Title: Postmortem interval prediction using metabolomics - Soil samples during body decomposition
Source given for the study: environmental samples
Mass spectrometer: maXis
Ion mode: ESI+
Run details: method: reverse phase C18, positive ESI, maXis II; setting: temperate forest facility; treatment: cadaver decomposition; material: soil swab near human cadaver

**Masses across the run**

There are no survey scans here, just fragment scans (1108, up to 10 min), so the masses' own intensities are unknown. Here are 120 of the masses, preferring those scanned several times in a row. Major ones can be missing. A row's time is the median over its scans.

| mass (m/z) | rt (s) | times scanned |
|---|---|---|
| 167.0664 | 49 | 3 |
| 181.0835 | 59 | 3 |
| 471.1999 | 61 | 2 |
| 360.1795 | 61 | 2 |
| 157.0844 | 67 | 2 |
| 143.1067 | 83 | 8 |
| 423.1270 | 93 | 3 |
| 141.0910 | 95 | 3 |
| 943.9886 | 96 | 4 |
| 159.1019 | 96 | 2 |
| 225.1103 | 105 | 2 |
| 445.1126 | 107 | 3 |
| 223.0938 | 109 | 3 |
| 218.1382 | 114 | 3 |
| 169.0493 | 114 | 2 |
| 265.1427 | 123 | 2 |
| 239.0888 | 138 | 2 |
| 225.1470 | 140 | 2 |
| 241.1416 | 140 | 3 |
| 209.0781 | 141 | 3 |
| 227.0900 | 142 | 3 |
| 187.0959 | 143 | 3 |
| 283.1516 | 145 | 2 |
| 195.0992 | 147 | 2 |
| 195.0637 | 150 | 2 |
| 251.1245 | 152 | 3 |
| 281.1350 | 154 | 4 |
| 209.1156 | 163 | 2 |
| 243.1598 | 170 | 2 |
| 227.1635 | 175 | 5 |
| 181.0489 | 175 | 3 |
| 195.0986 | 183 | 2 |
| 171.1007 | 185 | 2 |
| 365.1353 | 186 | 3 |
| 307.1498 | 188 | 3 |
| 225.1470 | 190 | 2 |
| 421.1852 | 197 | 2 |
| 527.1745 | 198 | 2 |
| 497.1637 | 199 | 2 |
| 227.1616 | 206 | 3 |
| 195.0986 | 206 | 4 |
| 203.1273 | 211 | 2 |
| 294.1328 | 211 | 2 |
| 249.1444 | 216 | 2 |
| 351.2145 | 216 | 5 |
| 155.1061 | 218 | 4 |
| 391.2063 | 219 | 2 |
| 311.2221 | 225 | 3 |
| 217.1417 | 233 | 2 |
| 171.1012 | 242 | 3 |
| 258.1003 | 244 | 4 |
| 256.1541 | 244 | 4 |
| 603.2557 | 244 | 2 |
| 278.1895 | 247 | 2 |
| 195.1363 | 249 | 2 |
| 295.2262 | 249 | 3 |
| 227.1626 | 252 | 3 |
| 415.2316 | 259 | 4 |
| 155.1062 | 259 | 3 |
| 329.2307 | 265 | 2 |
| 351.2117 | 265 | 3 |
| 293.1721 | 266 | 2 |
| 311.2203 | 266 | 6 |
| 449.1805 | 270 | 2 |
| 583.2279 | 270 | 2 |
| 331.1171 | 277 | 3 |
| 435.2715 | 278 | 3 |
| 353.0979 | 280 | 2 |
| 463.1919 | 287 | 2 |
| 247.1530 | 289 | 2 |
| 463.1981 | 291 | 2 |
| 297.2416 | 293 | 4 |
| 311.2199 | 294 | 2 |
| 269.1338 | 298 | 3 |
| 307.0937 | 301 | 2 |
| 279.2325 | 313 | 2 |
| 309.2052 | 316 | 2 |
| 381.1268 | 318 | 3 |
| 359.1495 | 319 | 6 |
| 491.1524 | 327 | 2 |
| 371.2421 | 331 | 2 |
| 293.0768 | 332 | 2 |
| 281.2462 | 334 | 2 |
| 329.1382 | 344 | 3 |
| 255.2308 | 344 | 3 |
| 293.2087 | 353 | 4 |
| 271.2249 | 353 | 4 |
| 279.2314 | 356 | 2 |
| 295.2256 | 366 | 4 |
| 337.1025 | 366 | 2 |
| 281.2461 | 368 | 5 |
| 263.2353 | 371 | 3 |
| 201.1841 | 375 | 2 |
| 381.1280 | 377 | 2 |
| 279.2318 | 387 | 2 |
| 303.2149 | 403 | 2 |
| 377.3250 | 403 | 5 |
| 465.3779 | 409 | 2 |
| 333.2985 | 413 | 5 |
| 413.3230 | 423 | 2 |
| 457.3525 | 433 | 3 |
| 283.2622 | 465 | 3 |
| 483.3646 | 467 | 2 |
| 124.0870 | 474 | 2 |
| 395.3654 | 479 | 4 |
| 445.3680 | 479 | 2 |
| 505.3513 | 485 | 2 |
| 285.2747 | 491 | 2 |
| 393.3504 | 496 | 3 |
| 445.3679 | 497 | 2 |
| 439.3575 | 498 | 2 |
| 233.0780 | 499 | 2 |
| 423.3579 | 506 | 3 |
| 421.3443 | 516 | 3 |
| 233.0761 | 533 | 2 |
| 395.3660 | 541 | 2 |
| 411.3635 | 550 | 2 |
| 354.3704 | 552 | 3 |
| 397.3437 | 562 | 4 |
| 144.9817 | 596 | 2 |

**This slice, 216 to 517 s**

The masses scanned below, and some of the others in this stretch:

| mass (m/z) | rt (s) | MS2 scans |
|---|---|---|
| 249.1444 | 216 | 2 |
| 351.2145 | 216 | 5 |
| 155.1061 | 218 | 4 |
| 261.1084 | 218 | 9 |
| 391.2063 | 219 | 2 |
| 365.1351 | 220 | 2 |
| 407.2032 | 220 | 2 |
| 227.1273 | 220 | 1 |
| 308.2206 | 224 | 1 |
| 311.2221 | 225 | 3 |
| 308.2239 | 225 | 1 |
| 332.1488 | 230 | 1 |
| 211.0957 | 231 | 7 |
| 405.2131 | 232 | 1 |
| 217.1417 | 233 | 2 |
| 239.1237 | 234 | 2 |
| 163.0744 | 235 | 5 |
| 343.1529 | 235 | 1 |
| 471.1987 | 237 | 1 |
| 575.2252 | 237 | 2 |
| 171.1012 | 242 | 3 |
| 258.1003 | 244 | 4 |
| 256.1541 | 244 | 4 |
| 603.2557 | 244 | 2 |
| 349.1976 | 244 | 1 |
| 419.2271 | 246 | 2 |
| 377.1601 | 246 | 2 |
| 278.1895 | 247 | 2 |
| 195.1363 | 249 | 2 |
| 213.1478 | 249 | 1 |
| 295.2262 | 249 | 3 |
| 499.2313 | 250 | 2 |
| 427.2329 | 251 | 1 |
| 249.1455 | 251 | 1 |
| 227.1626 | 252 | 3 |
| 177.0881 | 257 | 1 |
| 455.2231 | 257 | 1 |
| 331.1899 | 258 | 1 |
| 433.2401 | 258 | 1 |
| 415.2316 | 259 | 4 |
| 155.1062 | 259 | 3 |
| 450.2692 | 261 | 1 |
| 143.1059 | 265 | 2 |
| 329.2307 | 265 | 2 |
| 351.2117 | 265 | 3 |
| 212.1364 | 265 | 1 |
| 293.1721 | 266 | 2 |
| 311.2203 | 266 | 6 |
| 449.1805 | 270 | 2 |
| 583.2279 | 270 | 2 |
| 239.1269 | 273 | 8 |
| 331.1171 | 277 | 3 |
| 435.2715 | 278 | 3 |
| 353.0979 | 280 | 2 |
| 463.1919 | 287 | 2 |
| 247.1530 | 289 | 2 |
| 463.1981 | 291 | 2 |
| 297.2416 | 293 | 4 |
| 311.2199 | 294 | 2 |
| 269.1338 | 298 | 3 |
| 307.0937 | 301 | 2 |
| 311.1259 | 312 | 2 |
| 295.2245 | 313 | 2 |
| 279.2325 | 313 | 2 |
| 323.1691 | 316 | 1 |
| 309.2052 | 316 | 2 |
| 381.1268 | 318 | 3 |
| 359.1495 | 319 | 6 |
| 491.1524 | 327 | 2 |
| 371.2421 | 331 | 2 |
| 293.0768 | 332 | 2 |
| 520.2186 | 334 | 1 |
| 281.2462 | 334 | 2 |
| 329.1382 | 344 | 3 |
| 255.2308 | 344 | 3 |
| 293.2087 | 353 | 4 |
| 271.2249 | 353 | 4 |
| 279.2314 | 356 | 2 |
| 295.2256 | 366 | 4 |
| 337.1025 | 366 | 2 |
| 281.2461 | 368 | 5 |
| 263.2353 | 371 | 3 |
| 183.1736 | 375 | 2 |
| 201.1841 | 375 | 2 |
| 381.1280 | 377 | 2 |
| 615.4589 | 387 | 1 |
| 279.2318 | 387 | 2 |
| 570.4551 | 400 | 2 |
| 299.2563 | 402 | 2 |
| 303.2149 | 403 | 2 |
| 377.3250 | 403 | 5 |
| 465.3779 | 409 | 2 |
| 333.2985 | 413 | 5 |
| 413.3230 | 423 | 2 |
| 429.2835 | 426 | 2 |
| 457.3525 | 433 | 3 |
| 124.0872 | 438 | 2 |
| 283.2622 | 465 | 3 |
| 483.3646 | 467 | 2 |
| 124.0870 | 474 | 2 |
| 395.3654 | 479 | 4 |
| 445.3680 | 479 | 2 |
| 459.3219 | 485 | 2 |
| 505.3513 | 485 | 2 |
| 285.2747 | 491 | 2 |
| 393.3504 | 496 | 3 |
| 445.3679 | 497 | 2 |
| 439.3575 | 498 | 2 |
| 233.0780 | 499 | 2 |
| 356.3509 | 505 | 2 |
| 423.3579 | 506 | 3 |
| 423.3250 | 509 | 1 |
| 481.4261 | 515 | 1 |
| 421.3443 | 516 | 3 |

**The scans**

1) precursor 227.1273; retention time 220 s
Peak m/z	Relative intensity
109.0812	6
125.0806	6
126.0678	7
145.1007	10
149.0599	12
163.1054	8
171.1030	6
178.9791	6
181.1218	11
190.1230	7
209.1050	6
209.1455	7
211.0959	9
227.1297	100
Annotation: Ion formula probably C12H19O4+.

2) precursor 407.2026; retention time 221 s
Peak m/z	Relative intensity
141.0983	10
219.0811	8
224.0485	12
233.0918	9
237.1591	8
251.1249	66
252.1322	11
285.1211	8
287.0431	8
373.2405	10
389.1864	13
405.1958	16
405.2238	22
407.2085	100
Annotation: Ion formula probably C20H32NaO7+. This spectrum alone may not be enough to confirm it.

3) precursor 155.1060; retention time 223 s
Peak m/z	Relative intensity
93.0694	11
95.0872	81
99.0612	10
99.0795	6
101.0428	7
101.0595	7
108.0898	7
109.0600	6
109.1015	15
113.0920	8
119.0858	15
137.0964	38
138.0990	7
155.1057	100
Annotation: C9H15O2+; most likely C9H14O2 as [M+H]+. No structure assigned.
Peaks:
155.1057 C9H15O2+ (precursor)
137.0964 C9H13O+ (H2O lost)
119.0858 C9H11+ (2 H2O lost)
109.1015 C8H13+ (CH2O2 lost)
101.0595 C5H9O2+ (C4H6 lost)
99.0795 C6H11O+ (C3H4O lost)
95.0872 C7H11+ (C2H4O2 lost)
93.0694 C7H9+ (C2H6O2 lost)
Chance of each structure for C9H14O2 [M+H]+:
Octahydrocoumarin, trans-(-)-, O=C1CCC2CCCCC2O1, p=0.33
5-pent-1-enyloxolan-2-one, CCCC=CC1CCC(=O)O1, p=0.18
5-(3-methylbut-1-enyl)oxolan-2-one, CC(C)C=CC1CCC(=O)O1, p=0.05
5-(2,2-dimethylcyclopropyl)oxolan-2-one, CC1(C)CC1C1CCC(=O)O1, p=0.03
something else, p=0.41

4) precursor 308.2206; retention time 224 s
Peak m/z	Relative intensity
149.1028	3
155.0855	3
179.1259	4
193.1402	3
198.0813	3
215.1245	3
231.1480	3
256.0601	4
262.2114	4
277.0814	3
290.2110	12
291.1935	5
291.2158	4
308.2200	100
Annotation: Ion formula probably C18H30NO3+.

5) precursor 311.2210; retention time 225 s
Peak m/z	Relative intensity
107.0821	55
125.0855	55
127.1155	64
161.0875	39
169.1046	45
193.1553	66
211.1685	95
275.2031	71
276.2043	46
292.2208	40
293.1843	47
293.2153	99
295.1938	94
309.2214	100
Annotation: Losses from the precursor: 2 H2O to 275.2031.

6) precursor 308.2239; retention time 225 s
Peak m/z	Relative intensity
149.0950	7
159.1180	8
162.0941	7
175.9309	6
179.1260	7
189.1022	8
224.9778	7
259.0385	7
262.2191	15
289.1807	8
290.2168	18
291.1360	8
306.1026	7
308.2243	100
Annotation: Ion formula probably C18H30NO3+. This scan alone may not settle the call.

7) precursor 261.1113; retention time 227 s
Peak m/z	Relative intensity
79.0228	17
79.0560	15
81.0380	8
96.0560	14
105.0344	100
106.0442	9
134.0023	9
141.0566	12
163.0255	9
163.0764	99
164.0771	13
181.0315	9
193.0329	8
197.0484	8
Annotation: Ion formula probably C15H17O4+.
Peaks:
163.0764 C10H11O2+ (C5H6O2 lost)
105.0344 C7H5O+ (C8H12O3 lost)
79.0560 C6H7+ (C9H10O4 lost)

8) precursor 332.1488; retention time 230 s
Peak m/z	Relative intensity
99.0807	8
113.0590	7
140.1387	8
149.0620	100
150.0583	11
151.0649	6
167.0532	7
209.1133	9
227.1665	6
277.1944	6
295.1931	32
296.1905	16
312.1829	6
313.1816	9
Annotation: Ion formula probably C18H22NO5+. This scan alone may not settle the call. Much of the strong signal is not assigned to this ion.

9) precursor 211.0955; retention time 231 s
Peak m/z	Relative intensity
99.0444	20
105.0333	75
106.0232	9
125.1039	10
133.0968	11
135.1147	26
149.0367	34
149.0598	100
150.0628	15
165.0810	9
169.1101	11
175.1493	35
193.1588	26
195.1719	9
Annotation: C11H15O4+; most likely C11H14O4 as [M+H]+. No structure assigned.
Peaks:
149.0598 C9H9O2+ (C2H6O2 lost)
105.0333 C7H5O+ (C4H10O3 lost)
99.0444 C5H7O2+ (C6H8O2 lost)
Chance of each structure for C11H14O4 [M+H]+:
2-(2-Hydroxyethoxy)ethyl benzoate, O=C(OCCOCCO)c1ccccc1, p=0.38
2-(methoxymethoxy)ethyl benzoate, COCOCCOC(=O)c1ccccc1, p=0.05
something else, p=0.57

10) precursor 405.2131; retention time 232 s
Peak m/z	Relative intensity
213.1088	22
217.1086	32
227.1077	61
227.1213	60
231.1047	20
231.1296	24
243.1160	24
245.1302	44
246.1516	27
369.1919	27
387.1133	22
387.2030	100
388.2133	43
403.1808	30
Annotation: Losses from the precursor: H2O to 387.2030, 2 H2O to 369.1919.

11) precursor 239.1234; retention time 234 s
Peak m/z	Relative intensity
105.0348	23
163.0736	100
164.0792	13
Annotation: Ion formula probably C11H20NaO4+. This ion alone may not settle the call.
Peaks:
105.0348 C7H5O+

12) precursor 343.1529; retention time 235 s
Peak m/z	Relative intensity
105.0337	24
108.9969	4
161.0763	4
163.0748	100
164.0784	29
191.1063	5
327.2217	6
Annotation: Likely Di(propylene glycol) dibenzoate, CC(COCC(C)OC(=O)c1ccccc1)OC(=O)c1ccccc1 (C20H22O5, [M+H]+). This scan alone may not settle the call.
Peaks:
191.1063 C12H15O2+ (C8H8O3 lost)
163.0748 C10H11O2+ from *CC(C)OC(=O)c1ccccc1
105.0337 C7H5O+ benzoyl
Chance of each structure for C20H22O5 [M+H]+:
Di(propylene glycol) dibenzoate, CC(COCC(C)OC(=O)c1ccccc1)OC(=O)c1ccccc1, p=0.73
2-(2-benzoyloxypropoxy)propyl benzoate, CC(COC(=O)c1ccccc1)OCC(C)OC(=O)c1ccccc1, p=0.04
something else, p=0.23

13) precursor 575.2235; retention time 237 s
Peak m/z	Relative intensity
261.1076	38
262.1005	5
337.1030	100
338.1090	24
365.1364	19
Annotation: Ion formula probably C31H36NaO9+.
Peaks:
261.1076 C13H18NaO4+

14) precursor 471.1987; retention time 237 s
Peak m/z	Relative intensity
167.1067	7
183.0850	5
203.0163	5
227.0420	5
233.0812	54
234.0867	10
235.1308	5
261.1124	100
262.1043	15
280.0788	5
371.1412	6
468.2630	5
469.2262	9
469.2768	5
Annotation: C24H32NaO8+; most likely C24H32O8 as [M+Na]+. No structure assigned. This scan alone may not settle the call.
Peaks:
233.0812 C13H13O4+
183.0850 C6H15O6+
167.1067 C10H15O2+

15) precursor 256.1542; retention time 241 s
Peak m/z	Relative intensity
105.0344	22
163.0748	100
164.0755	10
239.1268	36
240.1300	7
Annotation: C13H22NO4+; most likely C13H18O4 as [M+NH4]+. No structure assigned.
Peaks:
239.1268 C13H19O4+ (NH3 lost)
163.0748 C10H11O2+
105.0344 C7H5O+
Chance of each structure for C13H18O4 [M+NH4]+:
1-(2-hydroxypropoxy)propan-2-yl benzoate, CC(O)COCC(C)OC(=O)c1ccccc1, p=0.28
1-(1-hydroxypropan-2-yloxy)propan-2-yl benzoate, CC(CO)OCC(C)OC(=O)c1ccccc1, p=0.09
2-(2-hydroxypropoxy)propyl benzoate, CC(O)COC(C)COC(=O)c1ccccc1, p=0.07
2-(1-hydroxypropan-2-yloxy)propyl benzoate, CC(CO)OC(C)COC(=O)c1ccccc1, p=0.03
something else, p=0.53

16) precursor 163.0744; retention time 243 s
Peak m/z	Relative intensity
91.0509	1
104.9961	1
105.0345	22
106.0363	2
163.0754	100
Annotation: C10H11O2+; most likely C10H10O2 as [M+H]+. No structure assigned. This scan alone may not settle the call.
Peaks:
163.0754 C10H11O2+ (precursor)
105.0345 C7H5O+ (C3H6O lost)

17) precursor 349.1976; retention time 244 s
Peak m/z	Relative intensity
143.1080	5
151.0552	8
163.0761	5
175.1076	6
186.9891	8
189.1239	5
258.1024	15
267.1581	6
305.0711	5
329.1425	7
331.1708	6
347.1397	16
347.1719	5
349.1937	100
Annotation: Unassigned.

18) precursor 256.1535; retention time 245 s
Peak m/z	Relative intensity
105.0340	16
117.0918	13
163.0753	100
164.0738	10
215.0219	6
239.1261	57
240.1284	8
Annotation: C13H22NO4+; most likely C13H18O4 as [M+NH4]+. No structure assigned. Class: Benzene and substituted derivatives.
Peaks:
239.1261 C13H19O4+ (NH3 lost)
163.0753 C10H11O2+
117.0918 C6H13O2+ (C7H9NO2 lost)
105.0340 C7H5O+

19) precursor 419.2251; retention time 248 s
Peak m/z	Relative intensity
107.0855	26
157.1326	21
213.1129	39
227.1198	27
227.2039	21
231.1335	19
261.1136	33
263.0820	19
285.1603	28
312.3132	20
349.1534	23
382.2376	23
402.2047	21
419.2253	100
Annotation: The ion is C20H35O9+. This scan alone may not settle the call. Much of the strong signal is not assigned to this ion.

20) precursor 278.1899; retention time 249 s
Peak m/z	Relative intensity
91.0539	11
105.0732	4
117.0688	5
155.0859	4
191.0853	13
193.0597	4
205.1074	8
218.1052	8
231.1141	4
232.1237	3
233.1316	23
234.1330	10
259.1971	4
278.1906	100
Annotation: The ion is C20H24N+.
Peaks:
278.1906 C20H24N+ (precursor)
233.1316 C18H17+ (C2H7N lost)
191.0853 C15H11+ (C5H13N lost)
155.0859 C12H11+ (C8H13N lost)
117.0688 C9H9+ (C11H15N lost)
91.0539 C7H7+ (C13H17N lost)

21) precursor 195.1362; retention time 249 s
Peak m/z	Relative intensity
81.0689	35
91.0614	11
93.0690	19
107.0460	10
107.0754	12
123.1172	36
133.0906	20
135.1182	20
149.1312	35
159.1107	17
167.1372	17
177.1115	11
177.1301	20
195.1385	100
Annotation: Ion formula probably C12H19O2+.

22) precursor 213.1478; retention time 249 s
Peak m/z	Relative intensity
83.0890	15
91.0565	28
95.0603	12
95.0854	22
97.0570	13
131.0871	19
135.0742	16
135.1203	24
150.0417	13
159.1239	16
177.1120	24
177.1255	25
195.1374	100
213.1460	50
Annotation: Ion formula probably C12H21O3+.

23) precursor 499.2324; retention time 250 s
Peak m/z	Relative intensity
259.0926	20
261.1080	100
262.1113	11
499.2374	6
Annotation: The ion is C26H36NaO8+.
Peaks:
261.1080 C13H18NaO4+
259.0926 C13H16NaO4+

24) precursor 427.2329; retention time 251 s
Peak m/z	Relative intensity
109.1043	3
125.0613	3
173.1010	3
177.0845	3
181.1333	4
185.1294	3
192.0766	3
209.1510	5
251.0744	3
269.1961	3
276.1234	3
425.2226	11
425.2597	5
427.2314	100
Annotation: Ion formula probably C20H36NaO8+. This ion alone may not settle the call.

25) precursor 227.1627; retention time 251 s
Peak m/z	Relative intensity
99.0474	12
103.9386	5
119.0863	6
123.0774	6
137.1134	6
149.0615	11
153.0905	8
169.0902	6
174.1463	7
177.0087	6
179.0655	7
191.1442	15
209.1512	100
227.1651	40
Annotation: Ion formula probably C13H23O3+.
Peaks:
227.1651 C13H23O3+ (precursor)
209.1512 C13H21O2+ (H2O lost)
191.1442 C13H19O+ (2 H2O lost)
153.0905 C9H13O2+ (C4H10O lost)
119.0863 C9H11+

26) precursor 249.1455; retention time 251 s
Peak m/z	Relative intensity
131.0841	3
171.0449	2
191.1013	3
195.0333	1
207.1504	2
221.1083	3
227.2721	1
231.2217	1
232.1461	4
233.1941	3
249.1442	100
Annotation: The ion is C13H22NaO3+. This ion alone may not settle the call.

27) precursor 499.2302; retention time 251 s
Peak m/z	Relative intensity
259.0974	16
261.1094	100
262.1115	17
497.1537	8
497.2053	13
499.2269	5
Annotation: Ion formula probably C26H36NaO8+.
Peaks:
499.2269 C26H36NaO8+ (precursor)
259.0974 C15H15O4+

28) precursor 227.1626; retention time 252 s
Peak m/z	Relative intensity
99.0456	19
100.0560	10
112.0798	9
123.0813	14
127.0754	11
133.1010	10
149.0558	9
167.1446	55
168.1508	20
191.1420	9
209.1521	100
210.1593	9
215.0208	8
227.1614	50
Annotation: Ion formula probably C13H23O3+.
Peaks:
227.1614 C13H23O3+ (precursor)
209.1521 C13H21O2+ (H2O lost)
191.1420 C13H19O+ (2 H2O lost)
167.1446 C11H19O+ (C2H4O2 lost)
133.1010 C10H13+
127.0754 C7H11O2+ (C6H12O lost)
123.0813 C8H11O+ (C5H12O2 lost)
99.0456 C5H7O2+ (C8H16O lost)

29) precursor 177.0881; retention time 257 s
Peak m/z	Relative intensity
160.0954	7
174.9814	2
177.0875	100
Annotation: The ion is C9H14NaO2+. This ion alone may not settle the call.

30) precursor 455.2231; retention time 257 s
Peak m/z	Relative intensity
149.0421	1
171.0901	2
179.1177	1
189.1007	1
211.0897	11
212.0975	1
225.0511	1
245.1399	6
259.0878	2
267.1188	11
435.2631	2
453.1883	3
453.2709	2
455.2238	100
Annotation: The ion is C21H36NaO9+. This scan alone may not settle the call.

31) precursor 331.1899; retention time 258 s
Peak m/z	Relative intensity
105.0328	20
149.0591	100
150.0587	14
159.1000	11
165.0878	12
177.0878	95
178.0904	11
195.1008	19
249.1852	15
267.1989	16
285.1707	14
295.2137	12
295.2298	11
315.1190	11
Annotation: Ion formula probably C20H27O4+. Much of the strong signal is not assigned to this ion.

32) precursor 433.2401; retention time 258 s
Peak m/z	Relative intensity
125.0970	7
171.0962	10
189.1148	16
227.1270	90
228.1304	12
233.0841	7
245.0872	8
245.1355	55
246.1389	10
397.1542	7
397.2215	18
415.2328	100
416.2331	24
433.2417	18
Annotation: Ion formula probably C21H37O9+.
Peaks:
433.2417 C21H37O9+ (precursor)
415.2328 C21H35O8+ (H2O lost)
397.2215 C21H33O7+ (2 H2O lost)
245.1355 C12H21O5+ (C9H16O4 lost)
245.0872 C7H17O9+ (C14H20 lost)
227.1270 C12H19O4+
125.0970 C8H13O+

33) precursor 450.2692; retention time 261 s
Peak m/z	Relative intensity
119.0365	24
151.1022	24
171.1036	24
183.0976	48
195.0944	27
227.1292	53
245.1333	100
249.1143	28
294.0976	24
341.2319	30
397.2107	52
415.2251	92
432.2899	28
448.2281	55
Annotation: The ion is C21H40NO9+. This scan alone may not settle the call.

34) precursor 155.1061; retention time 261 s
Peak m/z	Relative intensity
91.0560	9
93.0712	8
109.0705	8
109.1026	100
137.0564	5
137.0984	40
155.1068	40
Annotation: C9H15O2+; most likely C9H14O2 as [M+H]+. No structure assigned.
Peaks:
155.1068 C9H15O2+ (precursor)
109.1026 C8H13+ (CH2O2 lost)
93.0712 C7H9+ (C2H6O2 lost)
91.0560 C7H7+
Chance of each structure for C9H14O2 [M+H]+:
4-methyl-2-propan-2-yl-2,3-dihydropyran-6-one, CC1=CC(=O)OC(C(C)C)C1, p=0.38
2-nonen-4-olide, CCCCCC1C=CC(=O)O1, p=0.16
2-butan-2-yl-2,3-dihydropyran-6-one, CCC(C)C1CC=CC(=O)O1, p=0.04
2-butyl-3-methyl-2H-furan-5-one, CCCCC1OC(=O)C=C1C, p=0.03
2-(3-methylcyclohexen-1-yl)acetic acid, CC1C=C(CC(=O)O)CCC1, p=0.03
something else, p=0.36

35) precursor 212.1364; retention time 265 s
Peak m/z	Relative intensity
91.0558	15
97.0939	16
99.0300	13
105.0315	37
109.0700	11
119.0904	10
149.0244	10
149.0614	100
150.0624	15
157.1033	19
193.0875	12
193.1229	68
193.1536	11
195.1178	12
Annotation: Ion formula probably C12H19O3+. The selected precursor is its M+1 isotope peak.

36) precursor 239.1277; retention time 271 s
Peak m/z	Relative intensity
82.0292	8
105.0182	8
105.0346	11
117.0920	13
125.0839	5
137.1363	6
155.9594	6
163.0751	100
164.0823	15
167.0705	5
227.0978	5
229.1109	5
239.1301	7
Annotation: C13H19O4+; most likely C13H18O4 as [M+H]+. No structure assigned. Class: Benzene and substituted derivatives.
Peaks:
239.1301 C13H19O4+ (precursor)
167.0705 C9H11O3+ (C4H8O lost)
163.0751 C10H11O2+ (C3H8O2 lost)
117.0920 C6H13O2+ (C7H6O2 lost)
105.0346 C7H5O+ (C6H14O3 lost)
105.0182 C3H5O4+ (C10H14 lost)

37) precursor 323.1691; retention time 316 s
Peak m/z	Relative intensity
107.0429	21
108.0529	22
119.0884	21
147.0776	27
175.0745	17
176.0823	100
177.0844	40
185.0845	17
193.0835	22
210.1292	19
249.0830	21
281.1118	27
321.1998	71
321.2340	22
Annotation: Not annotated.

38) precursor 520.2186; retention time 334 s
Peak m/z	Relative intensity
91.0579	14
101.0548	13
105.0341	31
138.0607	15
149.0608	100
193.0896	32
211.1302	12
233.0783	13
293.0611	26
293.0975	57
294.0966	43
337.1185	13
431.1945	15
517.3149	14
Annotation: Ion formula probably C26H34NO10+. This ion alone may not settle the call.
Peaks:
294.0966 C14H16NO6+
233.0783 C13H13O4+
149.0608 C9H9O2+
105.0341 C7H5O+

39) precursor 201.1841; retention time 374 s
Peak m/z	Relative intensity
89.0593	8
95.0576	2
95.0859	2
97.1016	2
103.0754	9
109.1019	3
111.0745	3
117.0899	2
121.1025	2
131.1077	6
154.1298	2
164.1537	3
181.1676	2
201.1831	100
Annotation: The ion is C12H25O2+. Class: Fatty Acyls.
Peaks:
201.1831 C12H25O2+ (precursor)
131.1077 C7H15O2+ (C5H10 lost)
121.1025 C9H13+
117.0899 C6H13O2+ (C6H12 lost)
109.1019 C8H13+
103.0754 C5H11O2+ (C7H14 lost)
97.1016 C7H13+ (C5H12O2 lost)
95.0859 C7H11+
Chance of each structure for C12H24O2 [M+H]+:
Dodecanoic acid, CCCCCCCCCCCC(=O)O, p=0.24
Methyl undecanoate, CCCCCCCCCCC(=O)OC, p=0.09
something else, p=0.67

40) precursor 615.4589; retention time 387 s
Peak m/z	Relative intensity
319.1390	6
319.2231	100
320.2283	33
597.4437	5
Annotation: The ion is C36H64NaO6+.
Peaks:
597.4437 C36H62NaO5+ (H2O lost)

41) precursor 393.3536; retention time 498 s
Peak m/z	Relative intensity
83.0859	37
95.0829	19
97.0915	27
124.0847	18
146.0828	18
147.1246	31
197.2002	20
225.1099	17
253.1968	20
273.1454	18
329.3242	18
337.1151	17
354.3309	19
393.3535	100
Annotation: Small ions: 147.1246 C5H15N4O+, 83.0859 C6H11+.

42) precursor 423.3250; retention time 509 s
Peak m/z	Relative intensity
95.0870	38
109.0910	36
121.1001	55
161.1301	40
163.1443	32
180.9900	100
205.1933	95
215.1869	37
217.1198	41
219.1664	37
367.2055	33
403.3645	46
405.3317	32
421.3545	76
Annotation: Small ions: 95.0870 C7H11+.

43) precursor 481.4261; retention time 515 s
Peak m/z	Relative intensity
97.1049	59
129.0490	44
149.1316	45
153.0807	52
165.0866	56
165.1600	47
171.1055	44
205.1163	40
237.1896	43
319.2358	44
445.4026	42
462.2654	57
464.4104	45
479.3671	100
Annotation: Losses from the precursor: 2 H2O to 445.4026.

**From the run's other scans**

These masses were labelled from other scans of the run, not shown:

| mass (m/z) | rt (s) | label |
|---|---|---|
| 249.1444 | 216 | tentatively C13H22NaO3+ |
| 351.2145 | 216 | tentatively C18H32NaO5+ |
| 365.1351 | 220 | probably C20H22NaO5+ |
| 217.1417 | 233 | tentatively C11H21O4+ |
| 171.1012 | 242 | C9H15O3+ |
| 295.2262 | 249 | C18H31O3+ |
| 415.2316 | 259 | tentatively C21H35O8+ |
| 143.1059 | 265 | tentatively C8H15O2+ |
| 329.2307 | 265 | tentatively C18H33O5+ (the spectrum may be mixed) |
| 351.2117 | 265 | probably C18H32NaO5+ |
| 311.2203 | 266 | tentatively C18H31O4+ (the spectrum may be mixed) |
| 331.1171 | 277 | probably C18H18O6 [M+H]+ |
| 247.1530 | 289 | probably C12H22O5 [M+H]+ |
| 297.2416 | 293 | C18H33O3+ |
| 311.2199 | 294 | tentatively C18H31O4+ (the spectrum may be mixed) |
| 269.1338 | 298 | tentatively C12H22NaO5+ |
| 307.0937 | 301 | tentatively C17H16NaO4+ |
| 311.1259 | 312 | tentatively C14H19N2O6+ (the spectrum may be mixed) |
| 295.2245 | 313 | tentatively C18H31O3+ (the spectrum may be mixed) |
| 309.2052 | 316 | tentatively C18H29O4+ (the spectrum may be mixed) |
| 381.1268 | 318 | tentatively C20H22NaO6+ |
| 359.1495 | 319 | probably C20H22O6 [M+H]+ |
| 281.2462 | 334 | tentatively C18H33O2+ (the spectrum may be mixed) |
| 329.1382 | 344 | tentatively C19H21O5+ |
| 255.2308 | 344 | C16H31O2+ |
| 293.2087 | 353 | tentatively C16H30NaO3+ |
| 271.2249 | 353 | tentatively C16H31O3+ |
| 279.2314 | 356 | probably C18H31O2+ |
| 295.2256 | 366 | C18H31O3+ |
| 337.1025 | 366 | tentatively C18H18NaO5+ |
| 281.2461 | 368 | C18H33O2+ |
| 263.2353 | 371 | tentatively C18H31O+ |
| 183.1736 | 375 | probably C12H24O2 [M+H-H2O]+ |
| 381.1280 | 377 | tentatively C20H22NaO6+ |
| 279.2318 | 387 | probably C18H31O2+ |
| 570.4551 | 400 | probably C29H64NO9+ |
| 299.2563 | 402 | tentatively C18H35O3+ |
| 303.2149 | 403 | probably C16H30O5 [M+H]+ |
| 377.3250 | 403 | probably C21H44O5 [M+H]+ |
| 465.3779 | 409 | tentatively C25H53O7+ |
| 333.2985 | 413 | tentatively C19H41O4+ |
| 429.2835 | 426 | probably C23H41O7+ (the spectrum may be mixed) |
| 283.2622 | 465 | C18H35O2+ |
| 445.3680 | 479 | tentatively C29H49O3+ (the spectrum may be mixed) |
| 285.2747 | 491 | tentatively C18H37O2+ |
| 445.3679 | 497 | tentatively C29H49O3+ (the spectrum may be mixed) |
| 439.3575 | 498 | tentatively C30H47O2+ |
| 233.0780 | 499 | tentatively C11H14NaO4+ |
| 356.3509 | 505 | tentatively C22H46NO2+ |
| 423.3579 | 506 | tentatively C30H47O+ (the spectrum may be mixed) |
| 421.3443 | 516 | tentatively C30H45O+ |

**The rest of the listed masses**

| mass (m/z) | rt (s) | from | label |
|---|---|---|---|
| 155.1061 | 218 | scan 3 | probably C9H14O2 [M+H]+ |
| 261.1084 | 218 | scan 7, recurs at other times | tentatively C15H17O4+ (perhaps background, or a peak's tail) |
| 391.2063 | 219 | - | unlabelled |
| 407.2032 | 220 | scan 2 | tentatively C20H32NaO7+ |
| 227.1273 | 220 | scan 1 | tentatively C12H19O4+ |
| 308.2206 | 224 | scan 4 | tentatively C18H30NO3+ |
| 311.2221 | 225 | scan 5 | unlabelled |
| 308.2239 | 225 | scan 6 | tentatively C18H30NO3+ |
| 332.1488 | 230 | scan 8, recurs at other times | tentatively C18H22NO5+ (the spectrum may be mixed) (perhaps background, or a peak's tail) |
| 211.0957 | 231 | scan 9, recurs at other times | probably C11H14O4 [M+H]+ (perhaps background, or a peak's tail) |
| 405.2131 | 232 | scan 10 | unlabelled |
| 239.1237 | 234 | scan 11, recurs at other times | tentatively C11H20NaO4+ (perhaps background, or a peak's tail) |
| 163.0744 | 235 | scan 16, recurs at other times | probably C10H10O2 [M+H]+ (perhaps background, or a peak's tail) |
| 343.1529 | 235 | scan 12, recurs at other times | likely Di(propylene glycol) dibenzoate, C20H22O5 [M+H]+, usually a lab contaminant (perhaps background, or a peak's tail) |
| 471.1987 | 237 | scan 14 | probably C24H32O8 [M+Na]+ |
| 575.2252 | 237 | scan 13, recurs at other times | tentatively C31H36NaO9+ (perhaps background, or a peak's tail) |
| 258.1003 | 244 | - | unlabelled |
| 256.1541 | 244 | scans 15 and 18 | probably C13H18O4 [M+NH4]+ |
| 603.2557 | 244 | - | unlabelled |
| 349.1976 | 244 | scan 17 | unlabelled |
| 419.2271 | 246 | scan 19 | probably C20H35O9+ (the spectrum may be mixed) |
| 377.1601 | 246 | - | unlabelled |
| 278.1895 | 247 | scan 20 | C20H24N+ |
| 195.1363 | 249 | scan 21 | tentatively C12H19O2+ |
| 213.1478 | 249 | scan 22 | tentatively C12H21O3+ |
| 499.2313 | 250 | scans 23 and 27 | C26H36NaO8+ |
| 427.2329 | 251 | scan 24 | tentatively C20H36NaO8+ |
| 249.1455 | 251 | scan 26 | probably C13H22NaO3+ |
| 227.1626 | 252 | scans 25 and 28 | tentatively C13H23O3+ |
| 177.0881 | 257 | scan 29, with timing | probably [M+Na]+ of the molecule that gives 155.1062 (C9H14O2) |
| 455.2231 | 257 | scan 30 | probably C21H36NaO9+ |
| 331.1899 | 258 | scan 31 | tentatively C20H27O4+ (the spectrum may be mixed) |
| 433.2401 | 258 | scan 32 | tentatively C21H37O9+ |
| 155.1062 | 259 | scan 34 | probably C9H14O2 [M+H]+ |
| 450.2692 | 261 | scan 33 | probably C21H40NO9+ |
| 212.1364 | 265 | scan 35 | perhaps an isotope peak of C12H19O3+ |
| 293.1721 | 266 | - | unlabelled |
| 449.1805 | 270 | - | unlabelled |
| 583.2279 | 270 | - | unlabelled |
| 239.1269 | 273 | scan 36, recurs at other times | probably C13H18O4 [M+H]+ (perhaps background, or a peak's tail) |
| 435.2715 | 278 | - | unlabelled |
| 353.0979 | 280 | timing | probably [M+Na]+ of the molecule that gives 331.1171 (C18H18O6) |
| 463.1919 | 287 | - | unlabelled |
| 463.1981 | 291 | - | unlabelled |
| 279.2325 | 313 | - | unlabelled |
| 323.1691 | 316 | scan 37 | unlabelled |
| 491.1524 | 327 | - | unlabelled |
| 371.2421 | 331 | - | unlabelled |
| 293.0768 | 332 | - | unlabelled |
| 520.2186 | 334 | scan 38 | tentatively C26H34NO10+ |
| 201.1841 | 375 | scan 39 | C12H25O2+ |
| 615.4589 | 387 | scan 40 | C36H64NaO6+ |
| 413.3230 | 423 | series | likely an ethoxylated polymer, one of a series 44.026 Da apart in neutral mass |
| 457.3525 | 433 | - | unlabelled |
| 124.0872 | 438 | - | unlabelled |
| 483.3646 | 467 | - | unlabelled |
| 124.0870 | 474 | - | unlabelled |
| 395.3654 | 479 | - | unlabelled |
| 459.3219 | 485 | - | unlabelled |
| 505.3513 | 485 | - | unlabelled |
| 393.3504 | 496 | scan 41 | unlabelled |
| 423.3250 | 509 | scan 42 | unlabelled |
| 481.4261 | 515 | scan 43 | unlabelled |

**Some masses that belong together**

- At 259 s, 2 masses probably come from one molecule, C9H14O2: 155.1062 [M+H]+ and 177.0881 [M+Na]+.
- At 277 s, 2 masses probably come from one molecule, C18H18O6: 331.1171 [M+H]+ and 353.0979 [M+Na]+.